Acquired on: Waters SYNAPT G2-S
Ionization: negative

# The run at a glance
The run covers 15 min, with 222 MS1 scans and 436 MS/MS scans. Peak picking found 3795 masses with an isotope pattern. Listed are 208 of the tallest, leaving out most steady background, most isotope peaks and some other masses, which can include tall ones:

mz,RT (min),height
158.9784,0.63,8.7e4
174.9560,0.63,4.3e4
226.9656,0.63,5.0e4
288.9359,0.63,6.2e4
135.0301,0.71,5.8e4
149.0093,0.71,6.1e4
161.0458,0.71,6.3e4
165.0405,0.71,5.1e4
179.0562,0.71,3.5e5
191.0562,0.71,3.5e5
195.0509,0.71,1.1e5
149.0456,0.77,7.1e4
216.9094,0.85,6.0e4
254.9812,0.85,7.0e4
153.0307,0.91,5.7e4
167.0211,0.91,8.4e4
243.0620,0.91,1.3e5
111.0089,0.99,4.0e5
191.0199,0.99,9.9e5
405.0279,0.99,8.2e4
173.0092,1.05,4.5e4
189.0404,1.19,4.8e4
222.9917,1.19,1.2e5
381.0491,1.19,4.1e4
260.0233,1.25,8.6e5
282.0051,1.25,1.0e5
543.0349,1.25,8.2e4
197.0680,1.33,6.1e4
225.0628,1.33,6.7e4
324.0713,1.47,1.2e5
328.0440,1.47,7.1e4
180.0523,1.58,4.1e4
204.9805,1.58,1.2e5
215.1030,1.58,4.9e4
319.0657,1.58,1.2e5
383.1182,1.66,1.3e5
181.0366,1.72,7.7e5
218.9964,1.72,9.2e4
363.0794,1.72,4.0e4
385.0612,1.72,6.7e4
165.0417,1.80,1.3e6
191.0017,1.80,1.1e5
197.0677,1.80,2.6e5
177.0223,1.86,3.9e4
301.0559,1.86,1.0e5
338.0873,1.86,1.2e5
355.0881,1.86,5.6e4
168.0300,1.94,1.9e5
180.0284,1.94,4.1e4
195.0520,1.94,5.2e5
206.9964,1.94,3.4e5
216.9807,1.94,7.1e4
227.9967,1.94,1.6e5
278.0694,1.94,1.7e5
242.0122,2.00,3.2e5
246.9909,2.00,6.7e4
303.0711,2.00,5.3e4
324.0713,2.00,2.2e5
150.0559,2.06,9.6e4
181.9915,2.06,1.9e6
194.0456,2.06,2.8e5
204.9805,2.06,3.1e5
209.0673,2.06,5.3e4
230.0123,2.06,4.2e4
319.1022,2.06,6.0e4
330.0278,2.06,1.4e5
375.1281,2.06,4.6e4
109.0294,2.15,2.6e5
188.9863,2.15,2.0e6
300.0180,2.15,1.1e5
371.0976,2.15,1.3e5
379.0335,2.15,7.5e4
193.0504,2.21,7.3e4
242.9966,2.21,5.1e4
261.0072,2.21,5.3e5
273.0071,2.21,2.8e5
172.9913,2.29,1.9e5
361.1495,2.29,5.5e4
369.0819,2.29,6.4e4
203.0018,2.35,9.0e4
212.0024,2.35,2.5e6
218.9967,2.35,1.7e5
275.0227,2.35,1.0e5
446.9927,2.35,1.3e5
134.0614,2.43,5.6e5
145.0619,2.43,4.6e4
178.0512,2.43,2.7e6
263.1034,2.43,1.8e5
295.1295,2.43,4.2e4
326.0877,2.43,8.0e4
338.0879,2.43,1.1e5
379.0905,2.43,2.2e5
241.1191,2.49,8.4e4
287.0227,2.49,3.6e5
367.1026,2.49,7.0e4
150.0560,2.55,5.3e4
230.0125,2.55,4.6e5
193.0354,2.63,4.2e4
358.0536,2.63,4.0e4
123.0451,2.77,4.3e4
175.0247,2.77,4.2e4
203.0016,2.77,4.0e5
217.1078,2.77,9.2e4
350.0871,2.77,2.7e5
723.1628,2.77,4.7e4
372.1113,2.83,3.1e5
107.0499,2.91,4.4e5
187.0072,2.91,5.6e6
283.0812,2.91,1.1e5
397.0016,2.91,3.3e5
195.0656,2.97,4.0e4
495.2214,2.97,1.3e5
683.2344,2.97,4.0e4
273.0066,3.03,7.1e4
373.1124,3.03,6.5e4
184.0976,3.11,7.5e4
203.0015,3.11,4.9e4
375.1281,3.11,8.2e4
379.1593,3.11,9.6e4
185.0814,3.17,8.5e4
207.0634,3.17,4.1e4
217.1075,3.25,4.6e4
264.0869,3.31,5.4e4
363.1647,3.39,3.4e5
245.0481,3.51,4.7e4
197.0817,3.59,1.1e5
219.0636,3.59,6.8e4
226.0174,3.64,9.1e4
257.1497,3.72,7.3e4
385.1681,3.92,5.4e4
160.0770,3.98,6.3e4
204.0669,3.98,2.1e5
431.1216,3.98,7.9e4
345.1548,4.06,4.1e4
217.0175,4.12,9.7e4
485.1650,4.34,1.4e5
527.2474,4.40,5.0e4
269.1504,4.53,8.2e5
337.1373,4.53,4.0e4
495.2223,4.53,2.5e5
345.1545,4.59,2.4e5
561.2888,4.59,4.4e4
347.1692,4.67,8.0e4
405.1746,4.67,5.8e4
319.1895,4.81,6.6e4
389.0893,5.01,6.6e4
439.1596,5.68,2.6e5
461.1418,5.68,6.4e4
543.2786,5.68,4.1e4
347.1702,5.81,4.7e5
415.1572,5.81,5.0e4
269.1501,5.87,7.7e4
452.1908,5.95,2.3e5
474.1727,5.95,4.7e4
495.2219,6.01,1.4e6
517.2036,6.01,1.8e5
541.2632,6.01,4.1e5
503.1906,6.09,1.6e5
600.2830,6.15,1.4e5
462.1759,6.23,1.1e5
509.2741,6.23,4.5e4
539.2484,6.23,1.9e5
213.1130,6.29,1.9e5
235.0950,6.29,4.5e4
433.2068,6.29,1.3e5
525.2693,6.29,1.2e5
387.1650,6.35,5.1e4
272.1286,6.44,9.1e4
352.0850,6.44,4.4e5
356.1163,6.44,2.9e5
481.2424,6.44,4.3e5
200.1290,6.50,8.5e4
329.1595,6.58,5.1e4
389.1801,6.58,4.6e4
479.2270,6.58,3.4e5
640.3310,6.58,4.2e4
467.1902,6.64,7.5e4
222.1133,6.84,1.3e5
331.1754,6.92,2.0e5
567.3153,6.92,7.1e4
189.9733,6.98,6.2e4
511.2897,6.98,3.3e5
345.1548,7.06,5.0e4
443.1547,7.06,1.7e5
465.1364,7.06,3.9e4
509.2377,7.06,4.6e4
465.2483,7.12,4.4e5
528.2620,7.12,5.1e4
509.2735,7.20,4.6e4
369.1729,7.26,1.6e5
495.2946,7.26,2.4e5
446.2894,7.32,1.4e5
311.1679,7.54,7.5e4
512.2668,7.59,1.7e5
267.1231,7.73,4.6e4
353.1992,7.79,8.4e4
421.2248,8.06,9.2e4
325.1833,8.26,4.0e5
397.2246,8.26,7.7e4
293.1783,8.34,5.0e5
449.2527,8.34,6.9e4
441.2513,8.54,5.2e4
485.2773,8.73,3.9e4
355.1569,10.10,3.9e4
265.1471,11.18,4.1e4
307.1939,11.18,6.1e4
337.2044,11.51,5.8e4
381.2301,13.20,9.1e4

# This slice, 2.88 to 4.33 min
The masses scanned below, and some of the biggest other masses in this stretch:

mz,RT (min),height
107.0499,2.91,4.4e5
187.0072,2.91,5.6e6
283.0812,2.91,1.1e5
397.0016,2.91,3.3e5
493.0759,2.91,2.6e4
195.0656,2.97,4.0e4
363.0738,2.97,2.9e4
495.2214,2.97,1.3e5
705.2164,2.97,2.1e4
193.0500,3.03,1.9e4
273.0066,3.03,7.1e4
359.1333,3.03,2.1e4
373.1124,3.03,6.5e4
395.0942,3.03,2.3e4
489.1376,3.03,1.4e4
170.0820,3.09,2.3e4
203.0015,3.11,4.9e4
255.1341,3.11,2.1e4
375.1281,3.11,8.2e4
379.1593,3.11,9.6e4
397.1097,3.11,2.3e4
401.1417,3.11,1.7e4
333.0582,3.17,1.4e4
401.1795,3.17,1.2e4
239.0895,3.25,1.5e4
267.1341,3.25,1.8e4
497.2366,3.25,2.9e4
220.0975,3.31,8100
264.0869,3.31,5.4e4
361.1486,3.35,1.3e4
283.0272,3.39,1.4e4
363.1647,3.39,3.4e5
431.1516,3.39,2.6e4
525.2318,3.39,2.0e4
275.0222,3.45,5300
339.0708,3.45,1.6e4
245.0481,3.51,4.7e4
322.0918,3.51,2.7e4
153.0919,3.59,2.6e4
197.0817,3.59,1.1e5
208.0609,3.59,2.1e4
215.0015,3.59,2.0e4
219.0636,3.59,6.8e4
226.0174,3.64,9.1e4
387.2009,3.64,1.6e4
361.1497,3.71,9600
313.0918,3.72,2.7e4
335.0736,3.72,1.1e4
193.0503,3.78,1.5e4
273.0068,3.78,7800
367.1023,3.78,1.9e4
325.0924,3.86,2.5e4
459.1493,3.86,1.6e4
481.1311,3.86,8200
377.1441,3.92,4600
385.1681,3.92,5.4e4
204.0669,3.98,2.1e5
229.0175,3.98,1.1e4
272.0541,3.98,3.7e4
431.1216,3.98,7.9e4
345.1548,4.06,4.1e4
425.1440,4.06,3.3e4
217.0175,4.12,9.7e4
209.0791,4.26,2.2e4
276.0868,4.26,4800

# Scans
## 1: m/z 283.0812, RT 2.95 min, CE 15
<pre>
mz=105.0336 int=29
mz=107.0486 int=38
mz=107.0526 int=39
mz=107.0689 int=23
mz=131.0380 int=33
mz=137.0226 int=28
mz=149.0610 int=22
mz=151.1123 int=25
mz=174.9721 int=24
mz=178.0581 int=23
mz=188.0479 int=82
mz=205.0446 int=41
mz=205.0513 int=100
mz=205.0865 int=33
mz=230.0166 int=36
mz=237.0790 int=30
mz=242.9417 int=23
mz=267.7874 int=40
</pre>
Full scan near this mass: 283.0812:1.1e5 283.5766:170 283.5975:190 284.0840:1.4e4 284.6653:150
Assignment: Ion formula probably C13H15O7-. Some main peaks are unassigned, so the spectrum may be mixed.

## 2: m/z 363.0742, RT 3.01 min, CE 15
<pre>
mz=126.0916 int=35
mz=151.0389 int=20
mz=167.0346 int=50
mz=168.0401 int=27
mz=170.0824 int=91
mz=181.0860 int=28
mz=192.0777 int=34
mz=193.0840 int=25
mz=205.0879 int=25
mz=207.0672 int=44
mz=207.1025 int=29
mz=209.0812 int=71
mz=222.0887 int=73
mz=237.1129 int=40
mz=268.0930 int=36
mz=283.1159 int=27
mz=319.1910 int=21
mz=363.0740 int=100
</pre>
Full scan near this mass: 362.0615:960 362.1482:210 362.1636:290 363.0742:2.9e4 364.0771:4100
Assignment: Ion formula probably C14H19O9S-.
Peak assignments:
- 363.0740 = C14H19O9S- precursor
- 237.1129 = C13H17O4-
- 209.0812 = C11H13O4-
- 207.1025 = C12H15O3-
- 207.0672 = C11H11O4-
- 205.0879 = C12H13O3-
- 181.0860 = C10H13O3-
- 167.0346 = C8H7O4-
- 151.0389 = C8H7O3-

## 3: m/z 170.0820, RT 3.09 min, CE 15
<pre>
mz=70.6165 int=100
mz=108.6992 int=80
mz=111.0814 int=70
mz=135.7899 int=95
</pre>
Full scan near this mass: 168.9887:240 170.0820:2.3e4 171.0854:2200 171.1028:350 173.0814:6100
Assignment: Ion formula probably C8H12NO3-. This scan alone may not settle the call. Some main peaks are unassigned, so the spectrum may be mixed.

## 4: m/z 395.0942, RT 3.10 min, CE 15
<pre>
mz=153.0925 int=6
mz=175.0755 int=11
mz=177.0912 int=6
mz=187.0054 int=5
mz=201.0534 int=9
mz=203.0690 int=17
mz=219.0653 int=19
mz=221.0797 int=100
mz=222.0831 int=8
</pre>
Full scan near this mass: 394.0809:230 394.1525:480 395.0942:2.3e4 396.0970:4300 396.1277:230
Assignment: Ion formula probably C16H20NaO10-. Another ion of the same compound would help confirm this.
Peak assignments:
- 221.0797 = C10H14NaO4-
- 219.0653 = C10H12NaO4-
- 203.0690 = C10H12NaO3-
- 201.0534 = C10H10NaO3-
- 153.0925 = C9H13O2-

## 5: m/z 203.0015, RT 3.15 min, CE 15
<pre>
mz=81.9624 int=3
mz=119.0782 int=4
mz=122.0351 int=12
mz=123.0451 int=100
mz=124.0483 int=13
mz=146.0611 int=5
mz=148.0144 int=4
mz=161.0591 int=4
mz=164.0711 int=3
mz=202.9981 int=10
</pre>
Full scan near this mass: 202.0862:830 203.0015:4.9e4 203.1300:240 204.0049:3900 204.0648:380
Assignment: Mass differences fit SO3 to 123.0451. Candidate ion formulas, none certain: C7H7O5S-, score 0.17. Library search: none.

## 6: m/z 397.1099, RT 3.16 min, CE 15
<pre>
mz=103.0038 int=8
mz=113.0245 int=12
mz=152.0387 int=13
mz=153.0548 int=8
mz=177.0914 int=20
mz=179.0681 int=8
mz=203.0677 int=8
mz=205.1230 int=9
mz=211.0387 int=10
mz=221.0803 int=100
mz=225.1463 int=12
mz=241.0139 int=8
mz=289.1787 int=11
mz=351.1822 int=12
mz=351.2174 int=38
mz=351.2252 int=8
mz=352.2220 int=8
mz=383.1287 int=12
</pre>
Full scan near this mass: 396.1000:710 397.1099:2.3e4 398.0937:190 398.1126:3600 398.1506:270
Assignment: Ion formula probably C16H22NaO10-. Another ion of the same compound would help confirm this.
Peak assignments:
- 221.0803 = C10H14NaO4-
- 205.1230 = C13H17O2-
- 203.0677 = C10H12NaO3-
- 179.0681 = C8H12NaO3-
- 113.0245 = C5H5O3-
- 103.0038 = C3H3O4-

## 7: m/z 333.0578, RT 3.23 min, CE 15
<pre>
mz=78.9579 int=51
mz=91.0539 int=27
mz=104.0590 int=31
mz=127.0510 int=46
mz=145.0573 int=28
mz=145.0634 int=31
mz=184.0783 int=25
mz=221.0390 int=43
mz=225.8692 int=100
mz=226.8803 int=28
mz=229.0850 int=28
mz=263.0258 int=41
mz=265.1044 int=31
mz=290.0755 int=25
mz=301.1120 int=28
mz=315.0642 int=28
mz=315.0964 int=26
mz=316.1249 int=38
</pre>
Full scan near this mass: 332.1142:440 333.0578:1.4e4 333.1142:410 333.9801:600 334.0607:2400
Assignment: Ion formula probably C14H14NaO8-. Another ion of the same compound would help confirm this. Some main peaks are unassigned, so the spectrum may be mixed.

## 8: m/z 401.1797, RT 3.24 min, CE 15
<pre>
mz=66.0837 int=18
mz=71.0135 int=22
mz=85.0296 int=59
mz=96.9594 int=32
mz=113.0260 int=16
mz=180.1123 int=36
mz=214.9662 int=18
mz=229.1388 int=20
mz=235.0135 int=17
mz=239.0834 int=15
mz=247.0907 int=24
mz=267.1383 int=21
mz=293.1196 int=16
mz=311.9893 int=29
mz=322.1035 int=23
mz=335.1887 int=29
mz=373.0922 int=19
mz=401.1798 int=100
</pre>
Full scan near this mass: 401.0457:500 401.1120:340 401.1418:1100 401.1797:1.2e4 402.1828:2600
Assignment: Ion formula probably C19H29O9-. This scan alone may not settle the call. Some main peaks are unassigned, so the spectrum may be mixed.

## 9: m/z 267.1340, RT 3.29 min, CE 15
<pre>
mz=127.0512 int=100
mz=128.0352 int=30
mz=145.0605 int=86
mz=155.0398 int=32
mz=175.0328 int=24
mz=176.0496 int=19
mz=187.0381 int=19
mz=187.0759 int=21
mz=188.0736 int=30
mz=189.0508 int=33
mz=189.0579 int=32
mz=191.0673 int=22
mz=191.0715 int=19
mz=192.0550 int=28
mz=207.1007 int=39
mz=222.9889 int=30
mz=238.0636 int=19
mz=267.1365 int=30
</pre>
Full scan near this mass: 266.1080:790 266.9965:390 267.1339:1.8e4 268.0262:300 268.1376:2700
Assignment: Ion formula probably C13H19N2O4-. This scan alone may not settle the call.

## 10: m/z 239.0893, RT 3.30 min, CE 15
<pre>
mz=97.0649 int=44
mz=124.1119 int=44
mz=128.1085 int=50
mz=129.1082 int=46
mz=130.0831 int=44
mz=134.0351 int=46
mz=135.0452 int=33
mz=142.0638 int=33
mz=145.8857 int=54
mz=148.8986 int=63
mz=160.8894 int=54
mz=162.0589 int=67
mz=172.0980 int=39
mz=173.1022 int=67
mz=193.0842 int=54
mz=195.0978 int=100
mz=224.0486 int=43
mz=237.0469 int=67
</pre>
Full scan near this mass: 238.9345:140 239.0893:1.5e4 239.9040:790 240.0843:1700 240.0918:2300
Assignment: Ion formula probably C10H16NaO5-. Another ion of the same compound would help confirm this. Some main peaks are unassigned, so the spectrum may be mixed.

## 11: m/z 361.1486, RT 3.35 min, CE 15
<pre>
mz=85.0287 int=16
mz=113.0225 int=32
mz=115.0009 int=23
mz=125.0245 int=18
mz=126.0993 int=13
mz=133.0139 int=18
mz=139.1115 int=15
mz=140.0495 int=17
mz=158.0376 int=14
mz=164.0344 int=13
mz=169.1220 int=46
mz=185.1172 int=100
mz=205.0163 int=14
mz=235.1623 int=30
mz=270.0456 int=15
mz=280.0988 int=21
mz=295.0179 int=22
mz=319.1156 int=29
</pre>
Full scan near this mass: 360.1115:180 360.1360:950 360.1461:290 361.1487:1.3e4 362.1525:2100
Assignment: Ion formula probably C16H25O9-. Some main peaks are unassigned, so the spectrum may be mixed.

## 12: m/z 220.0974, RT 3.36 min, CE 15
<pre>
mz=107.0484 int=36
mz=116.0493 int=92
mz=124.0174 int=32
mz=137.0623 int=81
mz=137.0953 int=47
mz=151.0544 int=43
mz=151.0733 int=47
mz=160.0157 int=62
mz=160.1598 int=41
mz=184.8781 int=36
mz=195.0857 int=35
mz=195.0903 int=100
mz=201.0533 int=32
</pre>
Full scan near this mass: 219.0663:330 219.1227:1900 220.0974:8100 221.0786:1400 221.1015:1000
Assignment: Ion formula probably C12H14NO3-.
Peak assignments:
- 137.0623 = C8H9O2- loss of C4H5NO
- 116.0493 = C8H6N-

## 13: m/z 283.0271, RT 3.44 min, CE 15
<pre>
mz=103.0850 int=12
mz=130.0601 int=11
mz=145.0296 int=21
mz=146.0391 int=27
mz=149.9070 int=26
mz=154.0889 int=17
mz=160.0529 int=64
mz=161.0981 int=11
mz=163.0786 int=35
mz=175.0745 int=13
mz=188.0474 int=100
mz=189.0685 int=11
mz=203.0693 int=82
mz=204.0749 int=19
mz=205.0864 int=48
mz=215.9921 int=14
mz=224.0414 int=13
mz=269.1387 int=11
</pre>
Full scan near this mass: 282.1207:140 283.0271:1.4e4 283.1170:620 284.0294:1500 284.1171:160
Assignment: Ion formula probably C12H11O6S-. This scan alone may not settle the call. Some main peaks are unassigned, so the spectrum may be mixed.

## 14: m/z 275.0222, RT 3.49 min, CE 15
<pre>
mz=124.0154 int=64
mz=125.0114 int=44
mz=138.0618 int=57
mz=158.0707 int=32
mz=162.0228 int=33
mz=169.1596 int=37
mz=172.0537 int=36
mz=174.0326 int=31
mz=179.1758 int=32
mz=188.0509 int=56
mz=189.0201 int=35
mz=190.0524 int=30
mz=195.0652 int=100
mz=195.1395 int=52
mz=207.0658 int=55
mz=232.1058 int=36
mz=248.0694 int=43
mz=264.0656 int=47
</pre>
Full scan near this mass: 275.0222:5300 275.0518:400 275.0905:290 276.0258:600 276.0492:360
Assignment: Mass differences fit SO3 to 195.0652. No confident formula. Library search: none.

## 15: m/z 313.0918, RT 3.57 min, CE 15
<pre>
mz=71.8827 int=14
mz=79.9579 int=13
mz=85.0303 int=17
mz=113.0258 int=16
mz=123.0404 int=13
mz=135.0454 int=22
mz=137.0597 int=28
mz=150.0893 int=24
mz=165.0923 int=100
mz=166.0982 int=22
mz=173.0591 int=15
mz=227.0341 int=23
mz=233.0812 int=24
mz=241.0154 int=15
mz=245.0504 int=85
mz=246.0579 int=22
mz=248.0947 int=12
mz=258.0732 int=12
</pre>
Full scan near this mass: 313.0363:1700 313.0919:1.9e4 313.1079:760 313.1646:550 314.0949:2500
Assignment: Ion formula probably C14H17O8-. This scan alone may not settle the call.

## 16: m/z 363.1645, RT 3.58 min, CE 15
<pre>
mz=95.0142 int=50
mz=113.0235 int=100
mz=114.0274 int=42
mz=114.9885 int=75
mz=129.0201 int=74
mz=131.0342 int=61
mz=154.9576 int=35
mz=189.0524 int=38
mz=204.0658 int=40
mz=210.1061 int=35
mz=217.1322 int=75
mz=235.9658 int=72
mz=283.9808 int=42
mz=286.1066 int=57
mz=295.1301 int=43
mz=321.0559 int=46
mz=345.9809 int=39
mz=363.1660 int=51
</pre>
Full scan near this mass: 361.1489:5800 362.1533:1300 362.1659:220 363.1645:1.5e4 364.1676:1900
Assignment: Ion formula probably C16H27O9-. This scan alone may not settle the call. Some main peaks are unassigned, so the spectrum may be mixed.

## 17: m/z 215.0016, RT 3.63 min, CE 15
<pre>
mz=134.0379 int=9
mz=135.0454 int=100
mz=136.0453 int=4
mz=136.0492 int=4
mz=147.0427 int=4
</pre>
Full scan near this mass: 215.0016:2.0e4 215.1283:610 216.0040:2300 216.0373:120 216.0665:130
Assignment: Likely formula C8H8O5S ([M-H]-, ion C8H7O5S-). This scan alone may not settle the call.
Peak assignments:
- 135.0454 = C8H7O2- loss of SO3
Candidates for C8H8O5S [M-H]-, with the chance of each:
- 0.16 (5-ethenyl-2-hydroxyphenyl)oxidanesulfonic acid, C=Cc1ccc(O)c(OS(=O)(=O)O)c1
- 0.04 (4-ethenyl-2-hydroxyphenyl) hydrogen sulfate, C=Cc1ccc(OS(=O)(=O)O)c(O)c1 (in silico)
- 0.80 other

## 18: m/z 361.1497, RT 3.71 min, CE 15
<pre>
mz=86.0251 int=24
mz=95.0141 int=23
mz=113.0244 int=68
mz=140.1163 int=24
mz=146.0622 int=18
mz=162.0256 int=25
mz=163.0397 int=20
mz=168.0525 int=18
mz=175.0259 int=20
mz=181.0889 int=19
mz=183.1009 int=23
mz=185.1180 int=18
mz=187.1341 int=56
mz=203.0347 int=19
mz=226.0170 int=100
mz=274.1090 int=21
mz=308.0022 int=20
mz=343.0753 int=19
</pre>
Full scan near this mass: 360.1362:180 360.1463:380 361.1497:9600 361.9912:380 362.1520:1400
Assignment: Ion formula probably C16H25O9-. Some main peaks are unassigned, so the spectrum may be mixed.

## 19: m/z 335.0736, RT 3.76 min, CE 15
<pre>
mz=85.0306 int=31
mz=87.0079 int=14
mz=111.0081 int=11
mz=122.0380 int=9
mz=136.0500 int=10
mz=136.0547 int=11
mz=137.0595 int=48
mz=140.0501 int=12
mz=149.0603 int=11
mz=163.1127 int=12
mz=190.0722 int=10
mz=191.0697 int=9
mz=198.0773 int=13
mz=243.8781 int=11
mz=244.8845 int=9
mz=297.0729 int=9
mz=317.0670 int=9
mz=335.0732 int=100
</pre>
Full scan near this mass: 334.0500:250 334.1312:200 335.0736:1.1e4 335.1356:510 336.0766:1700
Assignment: Ion formula probably C14H16NaO8-. Another ion of the same compound would help confirm this.
Peak assignments:
- 335.0732 = C14H16NaO8- precursor
- 317.0670 = C14H14NaO7- loss of H2O
- 191.0697 = C9H12NaO3-
- 163.1127 = C11H15O-
- 149.0603 = C9H9O2-
- 111.0081 = C5H3O3-
- 87.0079 = C3H3O3-
- 85.0306 = C4H5O2-

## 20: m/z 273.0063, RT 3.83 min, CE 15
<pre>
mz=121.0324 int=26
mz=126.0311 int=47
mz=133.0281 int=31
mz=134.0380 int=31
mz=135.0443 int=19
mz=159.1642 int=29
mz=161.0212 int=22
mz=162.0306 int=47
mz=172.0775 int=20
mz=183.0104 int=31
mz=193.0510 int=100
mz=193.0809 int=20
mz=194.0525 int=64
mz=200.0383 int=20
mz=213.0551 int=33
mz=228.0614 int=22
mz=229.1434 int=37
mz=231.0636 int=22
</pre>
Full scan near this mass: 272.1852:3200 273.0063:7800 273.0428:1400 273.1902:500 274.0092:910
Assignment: Ion formula probably C10H9O7S-. This scan alone may not settle the call. Some main peaks are unassigned, so the spectrum may be mixed.

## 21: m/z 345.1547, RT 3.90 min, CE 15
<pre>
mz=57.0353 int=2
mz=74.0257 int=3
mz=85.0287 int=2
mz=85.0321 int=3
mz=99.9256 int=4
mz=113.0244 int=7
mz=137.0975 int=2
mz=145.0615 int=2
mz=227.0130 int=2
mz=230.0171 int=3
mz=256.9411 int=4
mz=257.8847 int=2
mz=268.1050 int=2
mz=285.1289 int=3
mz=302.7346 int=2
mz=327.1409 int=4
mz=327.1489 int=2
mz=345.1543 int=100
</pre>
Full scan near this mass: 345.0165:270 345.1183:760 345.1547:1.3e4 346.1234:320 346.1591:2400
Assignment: Ion formula probably C16H25O8-. This scan alone may not settle the call.

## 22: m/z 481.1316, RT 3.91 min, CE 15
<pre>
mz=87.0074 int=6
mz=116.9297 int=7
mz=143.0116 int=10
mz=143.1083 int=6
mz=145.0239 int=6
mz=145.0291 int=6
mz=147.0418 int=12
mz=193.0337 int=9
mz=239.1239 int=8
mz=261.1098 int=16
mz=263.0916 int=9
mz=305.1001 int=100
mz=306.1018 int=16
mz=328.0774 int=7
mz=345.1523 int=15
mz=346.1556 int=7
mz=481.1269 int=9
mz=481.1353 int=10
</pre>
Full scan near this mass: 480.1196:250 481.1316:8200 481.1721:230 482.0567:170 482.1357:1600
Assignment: Ion formula probably C20H26NaO12-. Another ion of the same compound would help confirm this.
Peak assignments:
- 481.1353 = C20H26NaO12- precursor
- 305.1001 = C14H18NaO6-
- 261.1098 = C13H18NaO4-
- 193.0337 = C4H10NaO7-
- 147.0418 = C7H8NaO2-
- 145.0291 = C9H5O2-
- 143.1083 = C8H15O2-
- 143.0116 = C7H4NaO2-

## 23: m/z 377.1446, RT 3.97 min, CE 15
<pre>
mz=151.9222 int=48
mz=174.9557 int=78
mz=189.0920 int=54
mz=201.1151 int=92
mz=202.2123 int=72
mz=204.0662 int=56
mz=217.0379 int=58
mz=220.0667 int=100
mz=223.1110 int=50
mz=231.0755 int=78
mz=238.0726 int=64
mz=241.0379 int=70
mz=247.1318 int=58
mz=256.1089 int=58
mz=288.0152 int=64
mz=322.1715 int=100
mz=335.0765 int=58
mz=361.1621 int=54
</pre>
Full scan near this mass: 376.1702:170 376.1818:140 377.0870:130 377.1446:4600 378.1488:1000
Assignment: Ion formula probably C16H25O10-. Another ion of the same compound would help confirm this. Some main peaks are unassigned, so the spectrum may be mixed.

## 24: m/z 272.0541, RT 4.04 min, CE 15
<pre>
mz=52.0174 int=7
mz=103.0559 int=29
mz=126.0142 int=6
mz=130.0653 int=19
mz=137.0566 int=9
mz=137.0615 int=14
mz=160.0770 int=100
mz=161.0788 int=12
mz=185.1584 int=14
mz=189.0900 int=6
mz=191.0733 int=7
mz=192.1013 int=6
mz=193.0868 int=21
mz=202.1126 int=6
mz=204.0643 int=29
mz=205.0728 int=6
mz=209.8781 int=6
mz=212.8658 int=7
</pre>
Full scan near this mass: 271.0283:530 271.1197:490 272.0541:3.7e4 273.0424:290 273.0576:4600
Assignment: Likely formula C11H11NO3 ([M-H+HCOONa]-, ion C12H11NNaO5-). Another ion of the same compound would help confirm this.
Peak assignments:
- 160.0770 = C10H10NO-
- 137.0615 = C8H9O2-
- 103.0559 = C8H7-
- 52.0174 = CH3NNa-

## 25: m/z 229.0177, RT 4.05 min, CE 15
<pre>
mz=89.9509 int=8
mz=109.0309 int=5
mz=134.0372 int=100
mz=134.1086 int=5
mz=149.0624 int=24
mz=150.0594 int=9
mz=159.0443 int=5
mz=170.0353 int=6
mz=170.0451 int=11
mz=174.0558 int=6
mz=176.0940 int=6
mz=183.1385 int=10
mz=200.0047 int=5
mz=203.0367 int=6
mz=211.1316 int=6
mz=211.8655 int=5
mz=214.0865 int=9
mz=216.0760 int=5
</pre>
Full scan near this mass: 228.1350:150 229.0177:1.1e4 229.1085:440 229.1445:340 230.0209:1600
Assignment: Ion formula probably C9H9O5S-. Class: Organic sulfuric acids and derivatives.
Peak assignments:
- 109.0309 = C6H5O2-
Candidates for C9H10O5S [M-H]-, with the chance of each:
- 0.15 4-vinylguaiacol sulfate, C=Cc1ccc(OS(=O)(=O)O)c(OC)c1
- 0.04 (5-ethenyl-2-methoxyphenyl) hydrogen sulfate, C=Cc1ccc(OC)c(OS(=O)(=O)O)c1 (in silico)
- 0.81 other

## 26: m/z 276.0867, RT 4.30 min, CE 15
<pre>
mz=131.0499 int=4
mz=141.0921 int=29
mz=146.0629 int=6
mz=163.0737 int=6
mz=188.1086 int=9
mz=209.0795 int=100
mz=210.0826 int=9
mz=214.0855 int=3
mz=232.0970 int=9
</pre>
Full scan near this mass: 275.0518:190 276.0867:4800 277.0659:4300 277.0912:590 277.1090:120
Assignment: Ion formula probably C14H14NO5-. This scan alone may not settle the call. Some main peaks are unassigned, so the spectrum may be mixed.

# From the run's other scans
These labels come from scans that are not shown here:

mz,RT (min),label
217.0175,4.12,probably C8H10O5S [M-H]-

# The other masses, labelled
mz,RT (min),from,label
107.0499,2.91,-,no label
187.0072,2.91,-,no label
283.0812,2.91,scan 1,tentatively C13H15O7- (the spectrum may be mixed)
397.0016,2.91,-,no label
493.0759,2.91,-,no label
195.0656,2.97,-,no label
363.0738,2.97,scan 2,tentatively C14H19O9S-
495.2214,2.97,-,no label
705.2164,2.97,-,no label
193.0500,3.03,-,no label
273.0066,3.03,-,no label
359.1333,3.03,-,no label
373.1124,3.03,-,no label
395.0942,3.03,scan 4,tentatively C16H20NaO10-
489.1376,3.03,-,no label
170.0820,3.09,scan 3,tentatively C8H12NO3- (the spectrum may be mixed)
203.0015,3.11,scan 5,no label
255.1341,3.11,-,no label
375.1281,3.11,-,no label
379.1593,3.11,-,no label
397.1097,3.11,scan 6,tentatively C16H22NaO10-
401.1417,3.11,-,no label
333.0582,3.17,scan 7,tentatively C14H14NaO8- (the spectrum may be mixed)
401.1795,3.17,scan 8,tentatively C19H29O9- (the spectrum may be mixed)
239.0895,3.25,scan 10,tentatively C10H16NaO5- (the spectrum may be mixed)
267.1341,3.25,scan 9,tentatively C13H19N2O4-
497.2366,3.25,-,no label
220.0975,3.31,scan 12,tentatively C12H14NO3-
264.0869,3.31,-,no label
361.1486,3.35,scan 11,tentatively C16H25O9- (the spectrum may be mixed)
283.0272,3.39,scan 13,tentatively C12H11O6S- (the spectrum may be mixed)
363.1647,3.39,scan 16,tentatively C16H27O9- (the spectrum may be mixed)
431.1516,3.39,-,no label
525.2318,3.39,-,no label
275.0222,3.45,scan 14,no label
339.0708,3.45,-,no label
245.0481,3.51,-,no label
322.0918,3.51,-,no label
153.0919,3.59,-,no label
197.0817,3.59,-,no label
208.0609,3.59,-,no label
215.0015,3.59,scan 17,probably C8H8O5S [M-H]-
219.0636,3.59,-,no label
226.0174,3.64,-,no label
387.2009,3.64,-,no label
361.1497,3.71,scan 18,tentatively C16H25O9- (the spectrum may be mixed)
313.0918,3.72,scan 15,tentatively C14H17O8-
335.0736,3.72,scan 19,tentatively C14H16NaO8-
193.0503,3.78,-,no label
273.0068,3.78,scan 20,tentatively C10H9O7S- (the spectrum may be mixed)
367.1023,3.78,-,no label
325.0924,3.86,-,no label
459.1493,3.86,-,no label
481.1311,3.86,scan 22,tentatively C20H26NaO12-
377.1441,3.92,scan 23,tentatively C16H25O10- (the spectrum may be mixed)
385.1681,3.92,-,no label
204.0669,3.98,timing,probably [M-H]- of the molecule that gives 272.0541 (C11H11NO3)
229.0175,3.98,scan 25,tentatively C9H9O5S-
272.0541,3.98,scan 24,probably C11H11NO3 [M-H+HCOONa]-
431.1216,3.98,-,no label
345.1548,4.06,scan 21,tentatively C16H25O8-
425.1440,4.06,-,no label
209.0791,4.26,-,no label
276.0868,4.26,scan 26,tentatively C14H14NO5- (the spectrum may be mixed)

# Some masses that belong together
- At 3.98 min, 2 masses probably come from one molecule, C11H11NO3: 272.0541 [M-H+HCOONa]- and 204.0669 [M-H]-.